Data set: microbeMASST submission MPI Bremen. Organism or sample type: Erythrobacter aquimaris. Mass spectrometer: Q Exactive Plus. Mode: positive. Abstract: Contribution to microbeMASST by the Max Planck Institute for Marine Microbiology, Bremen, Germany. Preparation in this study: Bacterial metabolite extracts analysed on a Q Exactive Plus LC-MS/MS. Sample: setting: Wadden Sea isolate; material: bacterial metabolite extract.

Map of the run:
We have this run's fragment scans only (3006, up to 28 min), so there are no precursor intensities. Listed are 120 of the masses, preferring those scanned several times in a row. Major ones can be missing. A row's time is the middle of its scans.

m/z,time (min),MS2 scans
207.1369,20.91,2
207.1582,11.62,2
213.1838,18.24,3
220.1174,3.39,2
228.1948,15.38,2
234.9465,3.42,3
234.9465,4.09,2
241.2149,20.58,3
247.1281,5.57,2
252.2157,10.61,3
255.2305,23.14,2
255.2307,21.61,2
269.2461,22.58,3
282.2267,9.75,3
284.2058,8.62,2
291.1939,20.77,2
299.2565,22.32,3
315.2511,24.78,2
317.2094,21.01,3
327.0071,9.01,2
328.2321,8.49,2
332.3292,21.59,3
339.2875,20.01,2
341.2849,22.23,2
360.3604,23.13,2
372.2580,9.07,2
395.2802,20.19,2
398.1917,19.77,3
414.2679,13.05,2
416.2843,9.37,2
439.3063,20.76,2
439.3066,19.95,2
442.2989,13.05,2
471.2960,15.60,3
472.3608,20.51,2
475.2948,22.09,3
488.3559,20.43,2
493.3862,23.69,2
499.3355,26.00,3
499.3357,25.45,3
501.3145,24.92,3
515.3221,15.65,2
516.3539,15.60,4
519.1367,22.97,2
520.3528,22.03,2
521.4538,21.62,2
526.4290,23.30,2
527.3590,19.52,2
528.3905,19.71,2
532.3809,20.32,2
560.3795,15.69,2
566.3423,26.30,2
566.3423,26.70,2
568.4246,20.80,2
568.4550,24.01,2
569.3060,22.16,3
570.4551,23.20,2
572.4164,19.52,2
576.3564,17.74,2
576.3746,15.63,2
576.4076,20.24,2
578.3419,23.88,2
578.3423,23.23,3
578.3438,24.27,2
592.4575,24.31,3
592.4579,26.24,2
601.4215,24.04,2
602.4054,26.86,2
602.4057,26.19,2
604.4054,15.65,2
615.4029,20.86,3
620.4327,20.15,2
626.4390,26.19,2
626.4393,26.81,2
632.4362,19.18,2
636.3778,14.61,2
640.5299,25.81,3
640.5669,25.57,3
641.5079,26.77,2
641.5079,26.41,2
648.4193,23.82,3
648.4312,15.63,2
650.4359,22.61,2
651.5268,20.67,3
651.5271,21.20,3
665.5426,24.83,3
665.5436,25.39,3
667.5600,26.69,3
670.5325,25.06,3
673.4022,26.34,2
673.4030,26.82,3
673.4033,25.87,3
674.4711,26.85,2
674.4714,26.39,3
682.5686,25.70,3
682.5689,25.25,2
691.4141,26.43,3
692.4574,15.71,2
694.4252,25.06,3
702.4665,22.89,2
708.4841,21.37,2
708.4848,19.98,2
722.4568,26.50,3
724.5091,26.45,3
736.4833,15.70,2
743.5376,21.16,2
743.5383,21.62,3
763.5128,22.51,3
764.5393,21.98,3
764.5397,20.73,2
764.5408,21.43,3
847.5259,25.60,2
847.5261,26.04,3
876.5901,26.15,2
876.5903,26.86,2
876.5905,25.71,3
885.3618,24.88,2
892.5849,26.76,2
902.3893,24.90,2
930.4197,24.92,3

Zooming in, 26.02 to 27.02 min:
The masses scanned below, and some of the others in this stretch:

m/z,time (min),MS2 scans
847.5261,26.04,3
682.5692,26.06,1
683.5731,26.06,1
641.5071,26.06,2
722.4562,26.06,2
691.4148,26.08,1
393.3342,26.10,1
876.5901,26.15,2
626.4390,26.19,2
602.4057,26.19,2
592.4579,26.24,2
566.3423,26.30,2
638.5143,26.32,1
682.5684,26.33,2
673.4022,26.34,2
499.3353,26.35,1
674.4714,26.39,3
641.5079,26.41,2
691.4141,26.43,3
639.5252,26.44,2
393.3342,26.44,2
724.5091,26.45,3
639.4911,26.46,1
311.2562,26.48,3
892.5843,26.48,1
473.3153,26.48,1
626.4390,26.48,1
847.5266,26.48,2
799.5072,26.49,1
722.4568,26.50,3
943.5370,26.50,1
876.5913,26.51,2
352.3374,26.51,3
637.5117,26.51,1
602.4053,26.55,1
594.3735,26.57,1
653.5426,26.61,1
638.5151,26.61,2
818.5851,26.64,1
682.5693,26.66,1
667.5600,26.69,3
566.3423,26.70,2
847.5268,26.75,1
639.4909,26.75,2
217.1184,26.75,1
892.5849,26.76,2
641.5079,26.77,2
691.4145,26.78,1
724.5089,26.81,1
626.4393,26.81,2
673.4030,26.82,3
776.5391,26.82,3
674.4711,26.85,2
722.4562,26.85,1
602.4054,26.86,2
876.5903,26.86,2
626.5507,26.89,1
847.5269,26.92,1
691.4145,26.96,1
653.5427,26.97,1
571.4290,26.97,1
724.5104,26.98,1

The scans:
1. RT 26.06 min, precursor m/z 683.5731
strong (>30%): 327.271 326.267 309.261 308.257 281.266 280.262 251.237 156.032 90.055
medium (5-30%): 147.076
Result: Small ions: 147.076 C5H11N2O3+, 90.055 C3H8NO2+.

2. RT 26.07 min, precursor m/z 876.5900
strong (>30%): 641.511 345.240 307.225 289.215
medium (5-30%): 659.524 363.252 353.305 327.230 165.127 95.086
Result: Small ions: 165.127 C11H17O+, 95.086 C7H11+.

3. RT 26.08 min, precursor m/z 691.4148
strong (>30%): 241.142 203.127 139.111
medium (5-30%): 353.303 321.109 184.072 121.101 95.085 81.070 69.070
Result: Small ions: 121.101 C9H13+, 95.085 C7H11+, 81.070 C6H9+, 69.070 C5H9+. Ranked ion formulas (unconfirmed): C40H60NaO8+, score 0.12.

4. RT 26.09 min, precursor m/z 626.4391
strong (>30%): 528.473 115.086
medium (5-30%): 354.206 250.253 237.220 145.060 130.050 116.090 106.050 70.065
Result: Likely formula C33H65NO6S ([M+Na]+, ion C33H65NNaO6S+). Confidence 0.84. Class: Fatty Acyls.
Peak formulas, by exact mass: m/z 528.473 C33H63NNaO2+ (H2O4S lost); m/z 354.206 C17H33NNaO3S+; m/z 250.253 C17H32N+; m/z 237.220 C16H29O+; m/z 130.050 C5H8NO3+; m/z 106.050 C3H8NO3+; m/z 70.065 C4H8N+
Candidates for C33H65NO6S [M+Na]+, with the chance of each: CC(C)CCCCCCCCCC=CC(O)C(CS(=O)(=O)O)NC(=O)C(O)CCCCCCCCCCCC(C)C (in silico): 0.18; CCCCCCCCCCCCC=CC(O)C(CS(=O)(=O)O)NC(=O)C(O)CCCCCCCCCCCCCC: 0.04; other: 0.78

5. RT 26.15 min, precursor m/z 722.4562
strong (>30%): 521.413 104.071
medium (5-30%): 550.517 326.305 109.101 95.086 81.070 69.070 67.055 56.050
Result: Small ions: 109.101 C8H13+, 104.071 C4H10NO2+, 95.086 C7H11+, 81.070 C6H9+, 69.070 C5H9+, 67.055 C5H7+, 56.050 C3H6N+. Ranked ion formulas (unconfirmed): C36H69NO11P+, score 0.40.

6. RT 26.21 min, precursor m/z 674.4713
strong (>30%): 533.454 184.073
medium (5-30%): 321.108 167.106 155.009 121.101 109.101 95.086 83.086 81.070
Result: Ion formula C36H69NO8P+; adduct and structure open. Confidence 0.98. Class: Glycerophospholipids.
Peak formulas, by exact mass: m/z 533.454 C34H61O4+; m/z 321.108 C13H22O7P+; m/z 184.073 C5H15NO4P+; m/z 167.106 C10H15O2+; m/z 155.009 C3H8O5P+; m/z 121.101 C9H13+; m/z 109.101 C8H13+; m/z 95.086 C7H11+; m/z 83.086 C6H11+; m/z 81.070 C6H9+

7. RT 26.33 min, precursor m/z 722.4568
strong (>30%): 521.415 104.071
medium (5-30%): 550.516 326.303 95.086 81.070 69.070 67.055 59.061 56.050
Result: Small ions: 104.071 C4H10NO2+, 95.086 C7H11+, 81.070 C6H9+, 69.070 C5H9+, 67.055 C5H7+, 59.061 C2H7N2+, 56.050 C3H6N+.

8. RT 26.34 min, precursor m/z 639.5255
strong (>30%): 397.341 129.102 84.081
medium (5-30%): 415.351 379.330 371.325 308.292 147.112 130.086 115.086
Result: Likely formula C37H70N2O6 ([M+H]+, ion C37H71N2O6+). A better scan would help confirm this. Confidence 0.82.
Peak formulas, by exact mass: m/z 415.351 C23H47N2O4+; m/z 397.341 C23H45N2O3+; m/z 379.330 C23H43N2O2+; m/z 371.325 C21H43N2O3+; m/z 147.112 C6H15N2O2+; m/z 130.086 C6H12NO2+; m/z 129.102 C6H13N2O+; m/z 115.086 C5H11N2O+; m/z 84.081 C5H10N+

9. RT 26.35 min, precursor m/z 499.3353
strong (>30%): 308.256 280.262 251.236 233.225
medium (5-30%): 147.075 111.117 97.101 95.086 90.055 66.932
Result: Small ions: 147.075 C5H11N2O3+, 111.117 C8H15+, 97.101 C7H13+, 95.086 C7H11+, 90.055 C3H8NO2+.

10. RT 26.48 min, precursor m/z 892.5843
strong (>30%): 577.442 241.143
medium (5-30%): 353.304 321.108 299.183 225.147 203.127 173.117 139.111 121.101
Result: Small ions: 173.117 C9H17O3+, 139.111 C9H15O+, 121.101 C9H13+.

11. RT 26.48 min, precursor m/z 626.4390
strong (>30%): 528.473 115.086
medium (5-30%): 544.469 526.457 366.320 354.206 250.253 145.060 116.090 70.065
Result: Likely formula C33H65NO6S ([M+Na]+, ion C33H65NNaO6S+). Confidence 0.87.
Peak formulas, by exact mass: m/z 544.469 C33H63NNaO3+ (H2O3S lost); m/z 528.473 C33H63NNaO2+ (H2O4S lost); m/z 366.320 C23H44NS+; m/z 354.206 C17H33NNaO3S+; m/z 250.253 C17H32N+; m/z 70.065 C4H8N+
Candidates for C33H65NO6S [M+Na]+, with the chance of each: CC(C)CCCCCCCCCC=CC(O)C(CS(=O)(=O)O)NC(=O)C(O)CCCCCCCCCCCC(C)C (in silico): 0.18; CCCCCCCCCCCCC=CC(O)C(CS(=O)(=O)O)NC(=O)C(O)CCCCCCCCCCCCCC: 0.04; other: 0.78

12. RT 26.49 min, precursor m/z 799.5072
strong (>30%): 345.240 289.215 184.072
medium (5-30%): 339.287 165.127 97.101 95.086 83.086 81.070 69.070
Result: Small ions: 97.101 C7H13+, 95.086 C7H11+, 83.086 C6H11+, 81.070 C6H9+, 69.070 C5H9+.

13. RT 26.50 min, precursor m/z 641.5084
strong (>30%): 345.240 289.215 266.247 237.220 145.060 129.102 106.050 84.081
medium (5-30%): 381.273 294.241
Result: [M+H]+ of C36H68N2O7; a weak lead is CCCCCCCCCCCCCCCC(=O)OC(CCCCCCC)CCCCCCC(=O)NCC(=O)NC(CO)C(=O)O or something close to it. Confidence 0.52.
Peak formulas, by exact mass: m/z 381.273 C21H37N2O4+; m/z 345.240 C22H33O3+; m/z 294.241 C18H32NO2+; m/z 289.215 C19H29O2+; m/z 266.247 C17H32NO+; m/z 237.220 C16H29O+; m/z 145.060 C5H9N2O3+; m/z 129.102 C6H13N2O+; m/z 106.050 C3H8NO3+; m/z 84.081 C5H10N+

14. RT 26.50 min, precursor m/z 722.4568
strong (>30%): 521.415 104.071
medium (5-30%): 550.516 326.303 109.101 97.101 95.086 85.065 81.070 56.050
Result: Small ions: 109.101 C8H13+, 104.071 C4H10NO2+, 97.101 C7H13+, 95.086 C7H11+, 85.065 C5H9O+, 81.070 C6H9+, 56.050 C3H6N+.

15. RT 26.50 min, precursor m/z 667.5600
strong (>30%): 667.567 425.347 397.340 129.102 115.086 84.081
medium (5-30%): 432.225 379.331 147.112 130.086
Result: Small ions: 147.112 C6H15N2O2+, 129.102 C6H13N2O+, 115.086 C5H11N2O+, 84.081 C5H10N+. Ranked ion formulas (unconfirmed): C39H75N2O6+, score 0.08.

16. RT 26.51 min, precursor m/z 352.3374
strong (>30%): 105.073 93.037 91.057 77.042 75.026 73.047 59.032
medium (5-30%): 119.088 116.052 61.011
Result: Not annotated.

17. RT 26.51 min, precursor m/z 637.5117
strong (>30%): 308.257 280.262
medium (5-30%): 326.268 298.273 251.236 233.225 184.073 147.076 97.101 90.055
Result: Best ion formula, uncertain: C37H69N2O6+. Confidence 0.51.
Peak formulas, by exact mass: m/z 326.268 C19H36NO3+; m/z 308.257 C19H34NO2+; m/z 298.273 C18H36NO2+; m/z 280.262 C18H34NO+; m/z 251.236 C17H31O+; m/z 233.225 C17H29+; m/z 147.076 C5H11N2O3+; m/z 97.101 C7H13+; m/z 90.055 C3H8NO2+

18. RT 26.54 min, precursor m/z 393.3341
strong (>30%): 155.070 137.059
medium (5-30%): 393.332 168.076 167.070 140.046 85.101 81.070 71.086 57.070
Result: Likely formula C25H44O3 ([M+H]+, ion C25H45O3+). Confidence 0.94. Class: Phenols.
Peak formulas, by exact mass: m/z 393.332 C25H45O3+ precursor; m/z 167.070 C9H11O3+; m/z 155.070 C8H11O3+; m/z 140.046 C7H8O3+•; m/z 137.059 C8H9O2+; m/z 85.101 C6H13+; m/z 81.070 C6H9+; m/z 71.086 C5H11+; m/z 57.070 C4H9+

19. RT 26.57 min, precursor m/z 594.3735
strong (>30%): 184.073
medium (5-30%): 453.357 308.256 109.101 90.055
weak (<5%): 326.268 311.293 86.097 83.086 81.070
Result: Ion formula C29H57NO9P+; adduct and structure open. Confidence 1.00. Class: Glycerophospholipids.
Peak formulas, by exact mass: m/z 453.357 C27H49O5+; m/z 326.268 C19H36NO3+; m/z 184.073 C5H15NO4P+; m/z 109.101 C8H13+; m/z 90.055 C3H8NO2+; m/z 81.070 C6H9+

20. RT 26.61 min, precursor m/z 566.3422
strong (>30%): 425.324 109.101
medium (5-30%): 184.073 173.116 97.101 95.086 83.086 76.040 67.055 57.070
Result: Ion formula C27H53NO9P+; adduct and structure open. Confidence 0.99.
Peak formulas, by exact mass: m/z 425.324 C25H45O5+; m/z 184.073 C5H15NO4P+; m/z 173.116 C9H17O3+; m/z 109.101 C8H13+; m/z 97.101 C7H13+; m/z 95.086 C7H11+; m/z 83.086 C6H11+; m/z 76.040 C2H6NO2+; m/z 67.055 C5H7+; m/z 57.070 C4H9+

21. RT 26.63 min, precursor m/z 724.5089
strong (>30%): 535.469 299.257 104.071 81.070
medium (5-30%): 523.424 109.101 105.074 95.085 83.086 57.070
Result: Ion formula C37H75NO10P+; adduct and structure open. Confidence 0.97. Class: Glycerophospholipids.
Peak formulas, by exact mass: m/z 535.469 C34H63O4+; m/z 523.424 C31H57NO5+•; m/z 299.257 C18H35O3+; m/z 109.101 C8H13+; m/z 95.085 C7H11+; m/z 83.086 C6H11+; m/z 81.070 C6H9+; m/z 57.070 C4H9+

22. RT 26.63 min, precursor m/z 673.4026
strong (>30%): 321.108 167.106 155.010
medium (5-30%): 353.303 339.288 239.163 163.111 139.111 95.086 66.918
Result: Small ions: 95.086 C7H11+. Ranked ion formulas (unconfirmed): C35H62O10P+, score 0.28.

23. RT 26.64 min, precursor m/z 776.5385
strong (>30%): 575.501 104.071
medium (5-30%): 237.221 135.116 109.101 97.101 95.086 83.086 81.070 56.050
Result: Small ions: 135.116 C10H15+, 109.101 C8H13+, 104.071 C4H10NO2+, 97.101 C7H13+, 95.086 C7H11+, 83.086 C6H11+, 81.070 C6H9+, 56.050 C3H6N+.

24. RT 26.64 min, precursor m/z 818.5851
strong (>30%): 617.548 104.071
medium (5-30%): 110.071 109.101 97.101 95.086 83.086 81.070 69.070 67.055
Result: Small ions: 110.071 C5H8N3+, 109.101 C8H13+, 104.071 C4H10NO2+, 97.101 C7H13+, 95.086 C7H11+, 83.086 C6H11+, 81.070 C6H9+, 69.070 C5H9+, 67.055 C5H7+.

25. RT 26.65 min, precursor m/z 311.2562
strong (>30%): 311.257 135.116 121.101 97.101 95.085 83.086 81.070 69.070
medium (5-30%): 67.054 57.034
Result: Tentatively the lipid MG 16:1 (C19H36O4, [M+H-H2O]+). Confidence 0.53.
Peak formulas, by exact mass: m/z 311.257 C19H35O3+ precursor; m/z 135.116 C10H15+; m/z 121.101 C9H13+; m/z 97.101 C7H13+; m/z 95.085 C7H11+; m/z 83.086 C6H11+; m/z 81.070 C6H9+; m/z 69.070 C5H9+; m/z 67.054 C5H7+; m/z 57.034 C3H5O+

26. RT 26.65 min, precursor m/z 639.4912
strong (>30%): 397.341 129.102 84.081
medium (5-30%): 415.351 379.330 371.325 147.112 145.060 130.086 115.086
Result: Likely formula C36H66N2O7 ([M+H]+, ion C36H67N2O7+). Confidence 0.88. Class: Carboxylic acids and derivatives.
Peak formulas, by exact mass: m/z 415.351 C23H47N2O4+; m/z 397.341 C23H45N2O3+; m/z 379.330 C23H43N2O2+; m/z 371.325 C21H43N2O3+; m/z 147.112 C6H15N2O2+; m/z 145.060 C5H9N2O3+; m/z 130.086 C6H12NO2+; m/z 129.102 C6H13N2O+; m/z 115.086 C5H11N2O+; m/z 84.081 C5H10N+

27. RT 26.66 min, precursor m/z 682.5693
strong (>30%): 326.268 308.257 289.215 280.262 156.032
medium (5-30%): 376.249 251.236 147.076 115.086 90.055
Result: Small ions: 147.076 C5H11N2O3+, 115.086 C5H11N2O+, 90.055 C3H8NO2+.

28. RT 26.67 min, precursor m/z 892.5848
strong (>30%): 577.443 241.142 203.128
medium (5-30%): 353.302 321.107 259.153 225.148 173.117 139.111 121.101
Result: Small ions: 139.111 C9H15O+, 121.101 C9H13+.

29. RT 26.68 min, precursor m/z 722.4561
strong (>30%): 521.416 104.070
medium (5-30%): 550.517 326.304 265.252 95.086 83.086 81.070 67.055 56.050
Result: Small ions: 104.070 C4H10NO2+, 95.086 C7H11+, 83.086 C6H11+, 81.070 C6H9+, 67.055 C5H7+, 56.050 C3H6N+. Ranked ion formulas (unconfirmed): C36H69NO11P+, score 0.40.

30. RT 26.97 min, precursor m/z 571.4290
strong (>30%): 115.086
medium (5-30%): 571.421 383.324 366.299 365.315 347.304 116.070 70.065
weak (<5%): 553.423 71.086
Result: Likely formula C31H58N2O7 ([M+H]+, ion C31H59N2O7+). Confidence 0.96.
Peak formulas, by exact mass: m/z 366.299 C22H40NO3+; m/z 365.315 C22H41N2O2+; m/z 347.304 C22H39N2O+; m/z 116.070 C5H10NO2+; m/z 115.086 C5H11N2O+; m/z 70.065 C4H8N+

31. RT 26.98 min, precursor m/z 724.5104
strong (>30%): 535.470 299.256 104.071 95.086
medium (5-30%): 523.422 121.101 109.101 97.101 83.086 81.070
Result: Ion formula C37H75NO10P+; adduct and structure open. Confidence 0.97.
Peak formulas, by exact mass: m/z 535.470 C34H63O4+; m/z 523.422 C31H57NO5+•; m/z 299.256 C18H35O3+; m/z 121.101 C9H13+; m/z 109.101 C8H13+; m/z 97.101 C7H13+; m/z 95.086 C7H11+; m/z 83.086 C6H11+; m/z 81.070 C6H9+

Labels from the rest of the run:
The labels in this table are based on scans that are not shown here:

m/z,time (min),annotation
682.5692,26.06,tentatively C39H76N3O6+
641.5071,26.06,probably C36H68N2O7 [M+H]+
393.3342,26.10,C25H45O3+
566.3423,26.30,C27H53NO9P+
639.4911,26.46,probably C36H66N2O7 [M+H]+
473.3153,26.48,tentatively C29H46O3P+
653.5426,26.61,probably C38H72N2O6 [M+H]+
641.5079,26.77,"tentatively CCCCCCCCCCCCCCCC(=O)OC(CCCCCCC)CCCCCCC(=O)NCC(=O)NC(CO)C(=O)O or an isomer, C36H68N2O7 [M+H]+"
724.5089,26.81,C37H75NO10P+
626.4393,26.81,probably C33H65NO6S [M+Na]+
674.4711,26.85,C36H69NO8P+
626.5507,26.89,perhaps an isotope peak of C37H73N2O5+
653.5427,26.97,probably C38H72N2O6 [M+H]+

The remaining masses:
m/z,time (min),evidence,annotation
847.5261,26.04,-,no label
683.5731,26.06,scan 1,no label
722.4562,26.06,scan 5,no label
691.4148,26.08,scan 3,no label
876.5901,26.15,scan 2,no label
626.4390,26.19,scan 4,probably C33H65NO6S [M+Na]+
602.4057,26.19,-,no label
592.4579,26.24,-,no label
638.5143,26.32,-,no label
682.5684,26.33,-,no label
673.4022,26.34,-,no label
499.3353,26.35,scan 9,no label
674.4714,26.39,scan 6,C36H69NO8P+
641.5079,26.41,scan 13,"tentatively CCCCCCCCCCCCCCCC(=O)OC(CCCCCCC)CCCCCCC(=O)NCC(=O)NC(CO)C(=O)O or an isomer, C36H68N2O7 [M+H]+"
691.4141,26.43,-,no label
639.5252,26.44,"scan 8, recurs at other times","probably C37H70N2O6 [M+H]+ (perhaps background, or a peak's tail)"
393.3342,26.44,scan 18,probably C25H44O3 [M+H]+
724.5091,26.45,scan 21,C37H75NO10P+
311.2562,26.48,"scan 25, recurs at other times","tentatively MG 16:1, C19H36O4 [M+H-H2O]+ (perhaps background, or a peak's tail)"
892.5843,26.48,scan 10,no label
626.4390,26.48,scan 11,probably C33H65NO6S [M+Na]+
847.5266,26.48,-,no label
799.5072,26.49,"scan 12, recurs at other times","no label (perhaps background, or a peak's tail)"
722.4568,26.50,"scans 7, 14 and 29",no label
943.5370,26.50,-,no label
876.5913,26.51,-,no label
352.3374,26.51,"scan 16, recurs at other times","no label (perhaps background, or a peak's tail)"
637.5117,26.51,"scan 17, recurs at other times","tentatively C37H69N2O6+ (perhaps background, or a peak's tail)"
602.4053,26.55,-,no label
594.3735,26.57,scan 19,C29H57NO9P+
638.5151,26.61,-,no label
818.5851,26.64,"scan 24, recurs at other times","no label (perhaps background, or a peak's tail)"
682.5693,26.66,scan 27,no label
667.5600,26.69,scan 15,no label
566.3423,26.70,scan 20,C27H53NO9P+
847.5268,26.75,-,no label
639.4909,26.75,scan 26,probably C36H66N2O7 [M+H]+
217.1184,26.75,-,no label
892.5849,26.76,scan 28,no label
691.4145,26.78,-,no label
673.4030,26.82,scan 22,no label
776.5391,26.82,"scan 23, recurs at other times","no label (perhaps background, or a peak's tail)"
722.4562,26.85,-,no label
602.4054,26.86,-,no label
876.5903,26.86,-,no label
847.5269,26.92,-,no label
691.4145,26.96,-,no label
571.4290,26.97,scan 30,probably C31H58N2O7 [M+H]+
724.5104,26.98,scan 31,C37H75NO10P+